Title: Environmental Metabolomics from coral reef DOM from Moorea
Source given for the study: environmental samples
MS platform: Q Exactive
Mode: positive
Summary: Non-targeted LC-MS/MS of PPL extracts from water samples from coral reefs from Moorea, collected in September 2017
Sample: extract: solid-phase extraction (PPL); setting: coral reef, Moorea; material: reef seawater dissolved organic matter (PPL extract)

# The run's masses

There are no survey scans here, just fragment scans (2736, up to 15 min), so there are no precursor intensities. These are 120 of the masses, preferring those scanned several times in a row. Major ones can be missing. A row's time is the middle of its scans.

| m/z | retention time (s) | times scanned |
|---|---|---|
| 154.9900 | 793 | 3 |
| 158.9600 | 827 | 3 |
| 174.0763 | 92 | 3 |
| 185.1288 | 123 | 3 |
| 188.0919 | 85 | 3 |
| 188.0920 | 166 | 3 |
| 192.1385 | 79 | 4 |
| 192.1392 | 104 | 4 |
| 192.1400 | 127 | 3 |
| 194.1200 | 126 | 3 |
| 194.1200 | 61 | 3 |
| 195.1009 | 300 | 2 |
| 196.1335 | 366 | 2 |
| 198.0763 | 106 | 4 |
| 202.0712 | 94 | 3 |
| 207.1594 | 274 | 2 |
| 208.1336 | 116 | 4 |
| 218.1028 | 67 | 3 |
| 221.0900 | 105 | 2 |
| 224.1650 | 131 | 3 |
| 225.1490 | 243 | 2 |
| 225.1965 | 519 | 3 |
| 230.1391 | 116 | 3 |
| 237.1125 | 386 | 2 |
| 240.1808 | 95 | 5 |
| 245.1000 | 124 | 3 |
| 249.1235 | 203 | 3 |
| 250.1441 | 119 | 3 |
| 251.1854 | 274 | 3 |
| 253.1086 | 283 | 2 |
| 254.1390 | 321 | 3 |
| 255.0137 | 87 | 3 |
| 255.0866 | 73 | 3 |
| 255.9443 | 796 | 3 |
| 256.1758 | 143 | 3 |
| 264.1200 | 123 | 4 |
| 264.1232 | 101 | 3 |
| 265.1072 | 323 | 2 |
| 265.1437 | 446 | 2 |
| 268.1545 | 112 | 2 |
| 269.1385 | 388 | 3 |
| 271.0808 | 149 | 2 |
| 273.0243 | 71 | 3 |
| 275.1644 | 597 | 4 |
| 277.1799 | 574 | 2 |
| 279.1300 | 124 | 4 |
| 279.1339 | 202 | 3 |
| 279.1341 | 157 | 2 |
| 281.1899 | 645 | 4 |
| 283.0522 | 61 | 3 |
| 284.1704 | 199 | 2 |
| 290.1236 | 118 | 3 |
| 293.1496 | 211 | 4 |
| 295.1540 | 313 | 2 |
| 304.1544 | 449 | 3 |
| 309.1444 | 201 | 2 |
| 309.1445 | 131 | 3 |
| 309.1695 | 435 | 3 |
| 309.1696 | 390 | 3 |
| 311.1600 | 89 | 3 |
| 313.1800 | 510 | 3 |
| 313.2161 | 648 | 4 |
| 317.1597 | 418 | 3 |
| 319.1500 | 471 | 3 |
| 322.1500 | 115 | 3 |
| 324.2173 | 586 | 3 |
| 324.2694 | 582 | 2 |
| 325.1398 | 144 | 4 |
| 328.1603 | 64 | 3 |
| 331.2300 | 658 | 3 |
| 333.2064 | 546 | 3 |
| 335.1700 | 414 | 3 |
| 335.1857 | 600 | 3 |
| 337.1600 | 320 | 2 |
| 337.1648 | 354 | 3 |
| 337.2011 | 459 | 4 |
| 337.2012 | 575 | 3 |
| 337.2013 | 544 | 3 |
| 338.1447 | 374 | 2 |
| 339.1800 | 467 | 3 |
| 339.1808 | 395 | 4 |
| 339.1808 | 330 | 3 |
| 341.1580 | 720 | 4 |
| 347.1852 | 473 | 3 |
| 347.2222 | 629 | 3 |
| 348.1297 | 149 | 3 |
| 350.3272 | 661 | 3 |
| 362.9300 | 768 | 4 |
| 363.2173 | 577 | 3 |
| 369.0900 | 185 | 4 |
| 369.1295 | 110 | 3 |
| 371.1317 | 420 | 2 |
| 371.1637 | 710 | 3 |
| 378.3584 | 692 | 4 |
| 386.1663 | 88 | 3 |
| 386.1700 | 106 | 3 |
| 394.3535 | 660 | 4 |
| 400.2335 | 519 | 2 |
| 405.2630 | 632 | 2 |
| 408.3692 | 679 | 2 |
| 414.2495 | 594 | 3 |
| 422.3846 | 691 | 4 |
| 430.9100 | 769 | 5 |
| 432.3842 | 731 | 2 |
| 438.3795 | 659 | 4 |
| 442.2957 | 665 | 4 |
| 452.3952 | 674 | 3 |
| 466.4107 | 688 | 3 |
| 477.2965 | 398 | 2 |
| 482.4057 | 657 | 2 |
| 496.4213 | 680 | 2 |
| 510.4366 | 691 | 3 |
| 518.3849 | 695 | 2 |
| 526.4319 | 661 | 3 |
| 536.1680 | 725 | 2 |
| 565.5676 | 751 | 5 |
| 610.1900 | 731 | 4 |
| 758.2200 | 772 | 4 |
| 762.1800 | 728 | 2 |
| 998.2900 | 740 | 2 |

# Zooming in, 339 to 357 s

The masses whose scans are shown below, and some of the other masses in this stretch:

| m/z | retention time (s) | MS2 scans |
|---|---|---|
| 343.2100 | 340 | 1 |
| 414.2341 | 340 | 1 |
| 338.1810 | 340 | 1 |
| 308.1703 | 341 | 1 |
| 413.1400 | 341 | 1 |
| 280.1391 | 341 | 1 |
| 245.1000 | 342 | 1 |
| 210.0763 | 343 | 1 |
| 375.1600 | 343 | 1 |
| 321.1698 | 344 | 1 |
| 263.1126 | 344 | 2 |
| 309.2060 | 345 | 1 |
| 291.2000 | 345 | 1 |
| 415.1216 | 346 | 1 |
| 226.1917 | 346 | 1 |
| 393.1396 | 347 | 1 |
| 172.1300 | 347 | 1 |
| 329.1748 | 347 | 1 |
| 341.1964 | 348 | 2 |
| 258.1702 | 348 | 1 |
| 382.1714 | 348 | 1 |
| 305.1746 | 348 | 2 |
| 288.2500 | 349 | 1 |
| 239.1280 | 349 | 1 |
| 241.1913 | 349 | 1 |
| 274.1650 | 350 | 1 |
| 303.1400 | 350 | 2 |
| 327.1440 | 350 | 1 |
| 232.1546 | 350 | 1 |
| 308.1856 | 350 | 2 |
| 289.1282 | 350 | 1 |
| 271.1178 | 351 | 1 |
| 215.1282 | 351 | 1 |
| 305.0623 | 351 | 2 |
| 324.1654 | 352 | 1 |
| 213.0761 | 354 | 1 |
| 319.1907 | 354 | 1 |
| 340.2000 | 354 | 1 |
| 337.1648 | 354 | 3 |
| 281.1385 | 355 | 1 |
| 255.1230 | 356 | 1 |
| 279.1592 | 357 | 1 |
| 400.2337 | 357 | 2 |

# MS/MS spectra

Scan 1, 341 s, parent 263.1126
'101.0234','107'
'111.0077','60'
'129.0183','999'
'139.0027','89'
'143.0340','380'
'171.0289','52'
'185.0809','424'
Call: Likely formula C11H18O7 ([M+H]+, ion C11H19O7+). (p = 1.00).
Candidates for C11H18O7 [M+H]+, with the chance of each:
- CCCCOC(=O)CC(O)(CC(=O)OC)C(=O)O (in silico) 0.05
- CCCCOC(=O)CC(O)(CC(=O)O)C(=O)OC (in silico) 0.04
- CCCOC(=O)CC(O)(CC(=O)OC)C(=O)OC 0.03
- something else 0.88
Fragment ions:
- 185.0809: C9H13O4+ loss of C2H6O3
- 143.0340: C6H7O4+
- 129.0183: C5H5O4+
- 111.0077: C5H3O3+
- 101.0234: C4H5O3+

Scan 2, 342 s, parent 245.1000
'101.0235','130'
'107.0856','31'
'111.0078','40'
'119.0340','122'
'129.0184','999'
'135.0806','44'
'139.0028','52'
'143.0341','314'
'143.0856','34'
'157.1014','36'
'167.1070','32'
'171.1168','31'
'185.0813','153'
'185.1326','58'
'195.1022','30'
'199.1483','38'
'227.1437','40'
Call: Tentative formulas, best first: C9H18NaO6+, score 0.16. Fragments with one fitting formula: 119.0340 C4H7O4+.

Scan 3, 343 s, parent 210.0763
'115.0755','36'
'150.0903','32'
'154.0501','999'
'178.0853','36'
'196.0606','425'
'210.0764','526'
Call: Composition C10H12NO4+; not identified further. (p = 1.00).
Fragment ions:
- 210.0764: precursor
- 196.0606: C9H10NO4+ loss of CH2
- 154.0501: C7H8NO3+ loss of C3H4O

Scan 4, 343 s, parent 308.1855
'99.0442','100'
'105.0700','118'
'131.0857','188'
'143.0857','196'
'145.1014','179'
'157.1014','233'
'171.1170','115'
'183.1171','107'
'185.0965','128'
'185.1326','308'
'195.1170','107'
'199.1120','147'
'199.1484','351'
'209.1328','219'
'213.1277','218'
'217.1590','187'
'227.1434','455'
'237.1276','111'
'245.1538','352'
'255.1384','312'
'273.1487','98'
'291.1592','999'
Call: Composition C17H26NO4+; not identified further. (p = 0.99).
Fragment ions:
- 291.1592: C17H23O4+ loss of NH3
- 273.1487: C17H21O3+ loss of H2O + NH3
- 255.1384: C17H19O2+ loss of 2 H2O + NH3
- 245.1538: C16H21O2+ loss of CH5NO2
- 237.1276: C17H17O+
- 227.1434: C16H19O+
- 217.1590: C15H21O+ loss of C2H5NO3
- 213.1277: C15H17O+
- 209.1328: C16H17+
- 199.1484: C15H19+
- 199.1120: C14H15O+
- 195.1170: C15H15+
- 185.1326: C14H17+
- 183.1171: C14H15+
- 171.1170: C13H15+
- 157.1014: C12H13+
- 143.0857: C11H11+
- 105.0700: C8H9+
- 99.0442: C5H7O2+

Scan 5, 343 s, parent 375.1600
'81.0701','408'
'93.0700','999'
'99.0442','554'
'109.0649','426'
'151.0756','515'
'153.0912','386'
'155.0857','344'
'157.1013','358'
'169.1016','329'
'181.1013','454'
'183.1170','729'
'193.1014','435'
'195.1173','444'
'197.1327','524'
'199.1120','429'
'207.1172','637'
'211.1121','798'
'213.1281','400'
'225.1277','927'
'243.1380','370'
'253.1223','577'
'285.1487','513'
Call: Probably not a sample metabolite as such: calcium adduct ion, CaC18H27N2O4+. (p = 0.55)

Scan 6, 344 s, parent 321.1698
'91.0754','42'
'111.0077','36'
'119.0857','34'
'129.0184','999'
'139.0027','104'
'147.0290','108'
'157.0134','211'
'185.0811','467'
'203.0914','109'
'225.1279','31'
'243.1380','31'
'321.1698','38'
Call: Composition C18H25O5+; not identified further. (p = 0.97).
Fragment ions:
- 321.1698: precursor
- 203.0914: C9H15O5+
- 185.0811: C9H13O4+
- 157.0134: C6H5O5+
- 147.0290: C5H7O5+
- 129.0184: C5H5O4+
- 91.0754: C4H11O2+

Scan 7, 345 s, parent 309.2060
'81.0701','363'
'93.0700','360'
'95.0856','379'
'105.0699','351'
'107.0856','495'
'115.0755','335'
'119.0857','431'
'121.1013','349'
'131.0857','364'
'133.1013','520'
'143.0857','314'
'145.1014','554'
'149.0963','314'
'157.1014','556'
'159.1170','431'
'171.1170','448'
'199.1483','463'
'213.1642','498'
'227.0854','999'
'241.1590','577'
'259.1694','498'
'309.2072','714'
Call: Composition C18H29O4+; not identified further. (p = 0.97).
Fragment ions:
- 309.2072: precursor
- 259.1694: C17H23O2+
- 241.1590: C17H21O+
- 213.1642: C16H21+
- 199.1483: C15H19+
- 159.1170: C12H15+
- 157.1014: C12H13+
- 149.0963: C10H13O+
- 143.0857: C11H11+
- 133.1013: C10H13+
- 121.1013: C9H13+
- 119.0857: C9H11+
- 115.0755: C6H11O2+
- 107.0856: C8H11+
- 105.0699: C8H9+
- 95.0856: C7H11+
- 93.0700: C7H9+
- 81.0701: C6H9+

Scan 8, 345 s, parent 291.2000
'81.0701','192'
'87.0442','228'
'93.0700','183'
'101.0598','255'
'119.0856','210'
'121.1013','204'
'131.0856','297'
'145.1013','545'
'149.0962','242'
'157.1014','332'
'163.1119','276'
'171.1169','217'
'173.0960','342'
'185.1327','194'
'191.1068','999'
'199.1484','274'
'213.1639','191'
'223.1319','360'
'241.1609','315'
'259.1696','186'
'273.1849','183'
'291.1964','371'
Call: Fragments with one fitting formula: 101.0598 C5H9O2+, 87.0442 C4H7O2+, 81.0701 C6H9+.

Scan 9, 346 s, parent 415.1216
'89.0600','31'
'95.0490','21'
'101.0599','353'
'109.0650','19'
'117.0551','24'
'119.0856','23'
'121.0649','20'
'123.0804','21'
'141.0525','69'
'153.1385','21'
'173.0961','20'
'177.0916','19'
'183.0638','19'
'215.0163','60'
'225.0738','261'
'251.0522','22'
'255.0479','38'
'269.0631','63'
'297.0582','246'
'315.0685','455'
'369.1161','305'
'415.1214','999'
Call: Likely formula C16H24O11 ([M+Na]+, ion C16H24NaO11+). (p = 0.94).
Fragment ions:
- 415.1214: precursor
- 369.1161: C15H22NaO9+ loss of CH2O2
- 315.0685: C11H16NaO9+
- 297.0582: C11H14NaO8+
- 269.0631: C10H14NaO7+
- 255.0479: C9H12NaO7+
- 251.0522: C10H12NaO6+
- 225.0738: C9H14NaO5+
- 215.0163: C6H8NaO7+
- 183.0638: C7H12NaO4+
- 177.0916: C11H13O2+
- 173.0961: C12H13O+
- 141.0525: C5H10NaO3+
- 123.0804: C8H11O+
- 121.0649: C8H9O+
- 119.0856: C9H11+
- 117.0551: C5H9O3+
- 109.0650: C7H9O+
- 101.0599: C5H9O2+
- 95.0490: C6H7O+
- 89.0600: C4H9O2+

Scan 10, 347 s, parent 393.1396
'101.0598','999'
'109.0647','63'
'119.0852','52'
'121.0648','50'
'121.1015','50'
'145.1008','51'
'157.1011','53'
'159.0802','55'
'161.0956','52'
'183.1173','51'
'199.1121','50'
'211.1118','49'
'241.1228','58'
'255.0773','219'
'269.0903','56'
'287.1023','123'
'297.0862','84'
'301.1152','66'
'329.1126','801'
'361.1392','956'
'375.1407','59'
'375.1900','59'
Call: Elutes with scan 9, and the two masses fit one molecule, C16H24O11, as [M+Na]+ there and [M+H]+ here. That would make the ion C16H25O11+.

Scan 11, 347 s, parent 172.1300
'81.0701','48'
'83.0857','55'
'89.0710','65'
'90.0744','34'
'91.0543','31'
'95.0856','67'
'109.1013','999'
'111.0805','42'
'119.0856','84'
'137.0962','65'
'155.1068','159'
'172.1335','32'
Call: Unassigned.

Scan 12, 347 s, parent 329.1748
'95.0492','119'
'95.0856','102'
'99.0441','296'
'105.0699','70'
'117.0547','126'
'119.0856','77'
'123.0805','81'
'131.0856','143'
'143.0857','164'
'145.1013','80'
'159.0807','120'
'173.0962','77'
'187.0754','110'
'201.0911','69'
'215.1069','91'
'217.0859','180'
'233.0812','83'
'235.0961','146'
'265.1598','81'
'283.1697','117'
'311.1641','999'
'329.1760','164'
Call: Composition C20H25O4+; not identified further. (p = 1.00).
Fragment ions:
- 329.1760: precursor
- 311.1641: C20H23O3+ loss of H2O
- 283.1697: C19H23O2+ loss of CH2O2
- 265.1598: C19H21O+ loss of CH2O2 + H2O
- 235.0961: C13H15O4+ loss of C7H10
- 233.0812: C13H13O4+ loss of C7H12
- 217.0859: C13H13O3+
- 215.1069: C14H15O2+
- 201.0911: C13H13O2+
- 187.0754: C12H11O2+
- 173.0962: C12H13O+
- 159.0807: C11H11O+
- 143.0857: C11H11+
- 123.0805: C8H11O+
- 119.0856: C9H11+
- 117.0547: C5H9O3+
- 105.0699: C8H9+
- 99.0441: C5H7O2+
- 95.0856: C7H11+
- 95.0492: C6H7O+

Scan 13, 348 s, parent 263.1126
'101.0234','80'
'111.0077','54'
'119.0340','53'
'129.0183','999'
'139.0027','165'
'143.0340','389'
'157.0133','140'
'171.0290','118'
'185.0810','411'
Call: Likely formula C11H18O7 ([M+H]+, ion C11H19O7+). (p = 0.99).
Candidates for C11H18O7 [M+H]+, with the chance of each:
- CCCCOC(=O)CC(O)(CC(=O)OC)C(=O)O (in silico) 0.05
- CCCCOC(=O)CC(O)(CC(=O)O)C(=O)OC (in silico) 0.04
- CCCOC(=O)CC(O)(CC(=O)OC)C(=O)OC 0.03
- something else 0.88
Fragment ions:
- 185.0810: C9H13O4+ loss of C2H6O3
- 143.0340: C6H7O4+
- 129.0183: C5H5O4+
- 119.0340: C4H7O4+
- 111.0077: C5H3O3+
- 101.0234: C4H5O3+

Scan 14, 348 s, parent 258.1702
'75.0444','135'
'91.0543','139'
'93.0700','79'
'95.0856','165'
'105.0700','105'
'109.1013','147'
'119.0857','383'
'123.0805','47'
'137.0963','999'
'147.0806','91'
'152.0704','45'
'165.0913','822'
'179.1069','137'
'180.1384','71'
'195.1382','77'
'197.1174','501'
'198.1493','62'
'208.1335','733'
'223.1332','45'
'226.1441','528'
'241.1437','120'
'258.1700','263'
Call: Composition C13H24NO4+; not identified further. (p = 1.00).
Fragment ions:
- 258.1700: precursor
- 241.1437: C13H21O4+ loss of NH3
- 226.1441: C12H20NO3+ loss of CH4O
- 223.1332: C13H19O3+ loss of H2O + NH3
- 208.1335: C12H18NO2+
- 198.1493: C11H20NO2+ loss of C2H4O2
- 197.1174: C11H17O3+ loss of C2H7NO
- 195.1382: C12H19O2+ loss of CH5NO2
- 180.1384: C11H18NO+ loss of C2H6O3
- 179.1069: C11H15O2+
- 165.0913: C10H13O2+
- 147.0806: C10H11O+
- 137.0963: C9H13O+
- 123.0805: C8H11O+
- 119.0857: C9H11+
- 109.1013: C8H13+
- 105.0700: C8H9+
- 95.0856: C7H11+
- 93.0700: C7H9+
- 91.0543: C7H7+
- 75.0444: C3H7O2+

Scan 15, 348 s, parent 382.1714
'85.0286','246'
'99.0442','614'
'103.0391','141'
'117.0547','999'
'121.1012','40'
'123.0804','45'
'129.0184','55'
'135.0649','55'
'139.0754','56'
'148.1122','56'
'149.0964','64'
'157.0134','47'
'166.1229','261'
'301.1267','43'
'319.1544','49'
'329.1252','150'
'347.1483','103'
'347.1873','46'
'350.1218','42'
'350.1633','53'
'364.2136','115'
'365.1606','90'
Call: Tentative composition C15H28NO10+. The call may need more than this one scan. (p = 0.69).
Fragment ions:
- 166.1229: C10H16NO+
- 157.0134: C6H5O5+
- 149.0964: C10H13O+
- 139.0754: C8H11O2+
- 135.0649: C5H11O4+
- 129.0184: C5H5O4+
- 123.0804: C8H11O+
- 121.1012: C9H13+
- 117.0547: C5H9O3+
- 103.0391: C4H7O3+
- 99.0442: C5H7O2+
- 85.0286: C4H5O2+

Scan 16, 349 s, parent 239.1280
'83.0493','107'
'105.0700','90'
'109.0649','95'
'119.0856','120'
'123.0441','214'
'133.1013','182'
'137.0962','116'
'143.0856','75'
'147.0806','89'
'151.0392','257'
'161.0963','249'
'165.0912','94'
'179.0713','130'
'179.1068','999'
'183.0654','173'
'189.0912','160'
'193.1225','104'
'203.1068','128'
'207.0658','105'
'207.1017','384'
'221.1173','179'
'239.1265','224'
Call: Composition C13H19O4+; not identified further. (p = 1.00).
Fragment ions:
- 239.1265: precursor
- 221.1173: C13H17O3+ loss of H2O
- 207.1017: C12H15O3+ loss of CH4O
- 203.1068: C13H15O2+ loss of 2 H2O
- 193.1225: C12H17O2+ loss of CH2O2
- 189.0912: C12H13O2+
- 183.0654: C9H11O4+ loss of C4H8
- 179.1068: C11H15O2+ loss of C2H4O2
- 179.0713: C10H11O3+ loss of C3H8O
- 165.0912: C10H13O2+ loss of C3H6O2
- 161.0963: C11H13O+ loss of C2H6O3
- 151.0392: C8H7O3+ loss of C5H12O
- 147.0806: C10H11O+ loss of C3H8O3
- 143.0856: C11H11+
- 137.0962: C9H13O+
- 133.1013: C10H13+
- 123.0441: C7H7O2+
- 119.0856: C9H11+
- 109.0649: C7H9O+
- 105.0700: C8H9+
- 83.0493: C5H7O+

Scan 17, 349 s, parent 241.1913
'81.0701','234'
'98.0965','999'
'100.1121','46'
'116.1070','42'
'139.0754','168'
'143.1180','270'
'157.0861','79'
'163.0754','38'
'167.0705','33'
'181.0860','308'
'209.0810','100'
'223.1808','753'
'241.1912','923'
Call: Likely formula C13H24N2O2 ([M+H]+, ion C13H25N2O2+). (p = 0.93).
Fragment ions:
- 241.1912: precursor
- 223.1808: C13H23N2O+ loss of H2O
- 143.1180: C7H15N2O+ loss of C6H10O
- 139.0754: C8H11O2+
- 116.1070: C6H14NO+
- 100.1121: C6H14N+
- 98.0965: C6H12N+
- 81.0701: C6H9+

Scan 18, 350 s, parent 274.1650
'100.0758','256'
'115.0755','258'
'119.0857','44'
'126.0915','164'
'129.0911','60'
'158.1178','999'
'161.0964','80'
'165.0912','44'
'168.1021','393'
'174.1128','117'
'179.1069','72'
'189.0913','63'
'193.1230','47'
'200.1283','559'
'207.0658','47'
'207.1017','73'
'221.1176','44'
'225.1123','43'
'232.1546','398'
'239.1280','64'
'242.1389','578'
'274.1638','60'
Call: Composition C13H24NO5+; not identified further. (p = 0.99).
Fragment ions:
- 274.1638: precursor
- 242.1389: C12H20NO4+ loss of CH4O
- 239.1280: C13H19O4+ loss of H2O + NH3
- 232.1546: C11H22NO4+ loss of C2H2O
- 225.1123: C12H17O4+
- 221.1176: C13H17O3+ loss of 2 H2O + NH3
- 207.1017: C12H15O3+
- 200.1283: C10H18NO3+ loss of C3H6O2
- 193.1230: C12H17O2+
- 189.0913: C12H13O2+
- 179.1069: C11H15O2+
- 174.1128: C8H16NO3+
- 168.1021: C9H14NO2+
- 165.0912: C10H13O2+
- 161.0964: C11H13O+
- 158.1178: C8H16NO2+
- 129.0911: C7H13O2+
- 126.0915: C7H12NO+
- 119.0857: C9H11+
- 115.0755: C6H11O2+
- 100.0758: C5H10NO+

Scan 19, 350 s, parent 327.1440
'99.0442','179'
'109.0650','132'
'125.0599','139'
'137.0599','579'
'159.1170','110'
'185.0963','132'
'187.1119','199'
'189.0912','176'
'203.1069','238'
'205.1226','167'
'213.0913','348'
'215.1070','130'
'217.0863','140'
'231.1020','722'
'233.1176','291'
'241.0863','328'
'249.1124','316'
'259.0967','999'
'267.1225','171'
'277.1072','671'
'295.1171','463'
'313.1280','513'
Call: Likely formula C16H22O7 ([M+H]+, ion C16H23O7+). (p = 0.96).
Fragment ions:
- 313.1280: C15H21O7+ loss of CH2
- 295.1171: C15H19O6+ loss of CH4O
- 277.1072: C15H17O5+
- 267.1225: C14H19O5+ loss of C2H4O2
- 259.0967: C15H15O4+
- 249.1124: C14H17O4+ loss of C2H6O3
- 241.0863: C15H13O3+
- 233.1176: C14H17O3+ loss of C2H6O4
- 231.1020: C14H15O3+
- 217.0863: C13H13O3+
- 215.1070: C14H15O2+
- 213.0913: C14H13O2+
- 205.1226: C13H17O2+
- 203.1069: C13H15O2+
- 189.0912: C12H13O2+
- 187.1119: C13H15O+
- 185.0963: C13H13O+
- 159.1170: C12H15+
- 137.0599: C8H9O2+
- 125.0599: C7H9O2+
- 109.0650: C7H9O+
- 99.0442: C5H7O2+

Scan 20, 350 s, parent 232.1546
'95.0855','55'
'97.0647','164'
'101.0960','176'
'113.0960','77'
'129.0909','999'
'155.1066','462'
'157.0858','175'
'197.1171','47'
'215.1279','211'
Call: Composition C11H22NO4+; not identified further. (p = 1.00).
Fragment ions:
- 215.1279: C11H19O4+ loss of NH3
- 197.1171: C11H17O3+ loss of H2O + NH3
- 157.0858: C8H13O3+ loss of C3H9NO
- 155.1066: C9H15O2+ loss of C2H7NO2
- 129.0909: C7H13O2+
- 113.0960: C7H13O+
- 101.0960: C6H13O+
- 97.0647: C6H9O+
- 95.0855: C7H11+

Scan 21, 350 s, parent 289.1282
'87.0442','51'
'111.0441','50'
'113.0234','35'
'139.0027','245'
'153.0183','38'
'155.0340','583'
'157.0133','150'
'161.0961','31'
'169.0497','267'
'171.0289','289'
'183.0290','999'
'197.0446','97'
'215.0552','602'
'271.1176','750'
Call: Tentative composition C13H21O7+. (p = 0.65).
Fragment ions:
- 271.1176: C13H19O6+ loss of H2O
- 215.0552: C9H11O6+ loss of C4H10O
- 171.0289: C7H7O5+
- 169.0497: C8H9O4+
- 157.0133: C6H5O5+
- 155.0340: C7H7O4+
- 111.0441: C6H7O2+
- 87.0442: C4H7O2+

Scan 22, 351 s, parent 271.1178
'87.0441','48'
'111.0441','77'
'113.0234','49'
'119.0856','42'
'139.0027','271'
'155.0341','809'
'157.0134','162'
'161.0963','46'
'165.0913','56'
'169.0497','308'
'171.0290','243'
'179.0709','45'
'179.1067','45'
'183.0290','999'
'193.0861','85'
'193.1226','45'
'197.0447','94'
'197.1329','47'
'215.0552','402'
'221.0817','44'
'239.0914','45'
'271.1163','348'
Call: Composition C13H19O6+; not identified further. (p = 0.91).
Fragment ions:
- 271.1163: precursor
- 239.0914: C12H15O5+ loss of CH4O
- 221.0817: C12H13O4+
- 215.0552: C9H11O6+ loss of C4H8
- 197.0447: C9H9O5+ loss of C4H10O
- 193.1226: C12H17O2+ loss of CH2O4
- 193.0861: C11H13O3+ loss of C2H6O3
- 183.0290: C8H7O5+ loss of C5H12O
- 179.1067: C11H15O2+ loss of C2H4O4
- 179.0709: C10H11O3+ loss of C3H8O3
- 171.0290: C7H7O5+
- 169.0497: C8H9O4+
- 165.0913: C10H13O2+
- 161.0963: C11H13O+
- 157.0134: C6H5O5+
- 155.0341: C7H7O4+
- 119.0856: C9H11+
- 113.0234: C5H5O3+
- 111.0441: C6H7O2+
- 87.0441: C4H7O2+

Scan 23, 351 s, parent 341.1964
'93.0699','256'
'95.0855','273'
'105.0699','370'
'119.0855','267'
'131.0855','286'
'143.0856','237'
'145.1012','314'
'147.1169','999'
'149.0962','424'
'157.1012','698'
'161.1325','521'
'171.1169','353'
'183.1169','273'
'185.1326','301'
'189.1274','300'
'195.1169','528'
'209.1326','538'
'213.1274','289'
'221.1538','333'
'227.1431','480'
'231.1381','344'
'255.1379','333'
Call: Composition C18H29O6+; not identified further. (p = 1.00).
Fragment ions:
- 255.1379: C17H19O2+
- 231.1381: C15H19O2+
- 227.1431: C16H19O+
- 221.1538: C14H21O2+
- 213.1274: C15H17O+
- 209.1326: C16H17+
- 195.1169: C15H15+
- 189.1274: C13H17O+
- 185.1326: C14H17+
- 183.1169: C14H15+
- 171.1169: C13H15+
- 161.1325: C12H17+
- 157.1012: C12H13+
- 149.0962: C10H13O+
- 147.1169: C11H15+
- 143.0856: C11H11+
- 119.0855: C9H11+
- 105.0699: C8H9+
- 95.0855: C7H11+
- 93.0699: C7H9+

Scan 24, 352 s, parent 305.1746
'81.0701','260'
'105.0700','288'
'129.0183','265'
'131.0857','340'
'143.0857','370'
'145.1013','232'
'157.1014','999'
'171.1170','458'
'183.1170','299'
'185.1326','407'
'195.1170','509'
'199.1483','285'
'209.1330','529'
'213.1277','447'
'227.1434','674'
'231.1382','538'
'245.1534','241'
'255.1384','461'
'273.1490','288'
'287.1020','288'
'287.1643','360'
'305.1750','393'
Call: Composition C18H25O4+; not identified further. (p = 1.00).
Fragment ions:
- 305.1750: precursor
- 287.1643: C18H23O3+ loss of H2O
- 273.1490: C17H21O3+ loss of CH4O
- 255.1384: C17H19O2+
- 245.1534: C16H21O2+ loss of C2H4O2
- 231.1382: C15H19O2+ loss of C3H6O2
- 227.1434: C16H19O+ loss of C2H6O3
- 213.1277: C15H17O+ loss of C3H8O3
- 209.1330: C16H17+
- 199.1483: C15H19+
- 195.1170: C15H15+
- 185.1326: C14H17+
- 183.1170: C14H15+
- 171.1170: C13H15+
- 157.1014: C12H13+
- 143.0857: C11H11+
- 129.0183: C5H5O4+
- 105.0700: C8H9+
- 81.0701: C6H9+

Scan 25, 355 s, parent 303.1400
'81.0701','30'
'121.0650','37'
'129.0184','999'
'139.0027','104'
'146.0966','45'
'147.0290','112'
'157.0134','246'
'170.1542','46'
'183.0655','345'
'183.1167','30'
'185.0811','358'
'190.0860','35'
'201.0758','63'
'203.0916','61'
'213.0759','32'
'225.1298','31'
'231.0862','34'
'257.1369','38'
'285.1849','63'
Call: Unknown.

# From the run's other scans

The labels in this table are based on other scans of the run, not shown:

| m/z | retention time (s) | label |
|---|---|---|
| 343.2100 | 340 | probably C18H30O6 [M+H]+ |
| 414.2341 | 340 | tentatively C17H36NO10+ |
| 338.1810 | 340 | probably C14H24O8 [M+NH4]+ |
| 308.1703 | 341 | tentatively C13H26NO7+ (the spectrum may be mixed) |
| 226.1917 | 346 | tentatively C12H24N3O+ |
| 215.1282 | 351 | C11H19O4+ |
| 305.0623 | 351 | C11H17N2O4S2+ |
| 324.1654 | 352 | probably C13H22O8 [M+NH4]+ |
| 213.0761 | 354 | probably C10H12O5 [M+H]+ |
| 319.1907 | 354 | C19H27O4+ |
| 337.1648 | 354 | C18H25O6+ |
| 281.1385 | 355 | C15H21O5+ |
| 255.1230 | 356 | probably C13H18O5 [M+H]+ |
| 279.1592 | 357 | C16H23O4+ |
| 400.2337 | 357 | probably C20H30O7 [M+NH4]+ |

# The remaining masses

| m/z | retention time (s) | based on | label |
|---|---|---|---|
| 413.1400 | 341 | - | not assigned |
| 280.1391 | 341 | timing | probably [M+NH4]+ of the molecule that gives 263.1126 (C11H18O7) |
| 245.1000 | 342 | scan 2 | not assigned |
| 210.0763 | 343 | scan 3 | C10H12NO4+ |
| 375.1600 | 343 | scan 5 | probably a calcium adduct ion |
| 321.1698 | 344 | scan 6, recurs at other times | C18H25O5+ (perhaps background, or a peak's tail) |
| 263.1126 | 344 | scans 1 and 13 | probably C11H18O7 [M+H]+ |
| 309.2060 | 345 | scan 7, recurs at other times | C18H29O4+ (perhaps background, or a peak's tail) |
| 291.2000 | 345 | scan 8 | not assigned |
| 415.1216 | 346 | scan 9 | probably C16H24O11 [M+Na]+ |
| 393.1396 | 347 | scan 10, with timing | probably [M+H]+ of the molecule that gives 415.1216 (C16H24O11) |
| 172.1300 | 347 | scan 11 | not assigned |
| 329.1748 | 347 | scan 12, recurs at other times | C20H25O4+ (perhaps background, or a peak's tail) |
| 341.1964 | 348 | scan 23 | C18H29O6+ |
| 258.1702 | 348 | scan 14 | C13H24NO4+ |
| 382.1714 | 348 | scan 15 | tentatively C15H28NO10+ |
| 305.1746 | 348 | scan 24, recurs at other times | C18H25O4+ (perhaps background, or a peak's tail) |
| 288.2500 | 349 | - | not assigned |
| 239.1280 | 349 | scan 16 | C13H19O4+ |
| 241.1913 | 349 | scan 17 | probably C13H24N2O2 [M+H]+ |
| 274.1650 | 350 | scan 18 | C13H24NO5+ |
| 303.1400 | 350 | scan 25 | not assigned |
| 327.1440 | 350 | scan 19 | probably C16H22O7 [M+H]+ |
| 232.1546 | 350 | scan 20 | C11H22NO4+ |
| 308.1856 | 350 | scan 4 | C17H26NO4+ |
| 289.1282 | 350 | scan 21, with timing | probably [M+H-H2O]+ of the molecule that gives 324.1654 (C13H22O8) |
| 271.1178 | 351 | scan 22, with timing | probably [M+H-2H2O]+ of the molecule that gives 324.1654 (C13H22O8) |
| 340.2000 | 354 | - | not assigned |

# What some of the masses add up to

- At 344 s, 2 masses probably come from one molecule, C11H18O7: 263.1126 [M+H]+ and 280.1391 [M+NH4]+.
- At 346 s, 2 masses probably come from one molecule, C16H24O11: 415.1216 [M+Na]+ and 393.1396 [M+H]+.
- At 352 s, 3 masses probably come from one molecule, C13H22O8: 324.1654 [M+NH4]+, 289.1282 [M+H-H2O]+ and 271.1178 [M+H-2H2O]+.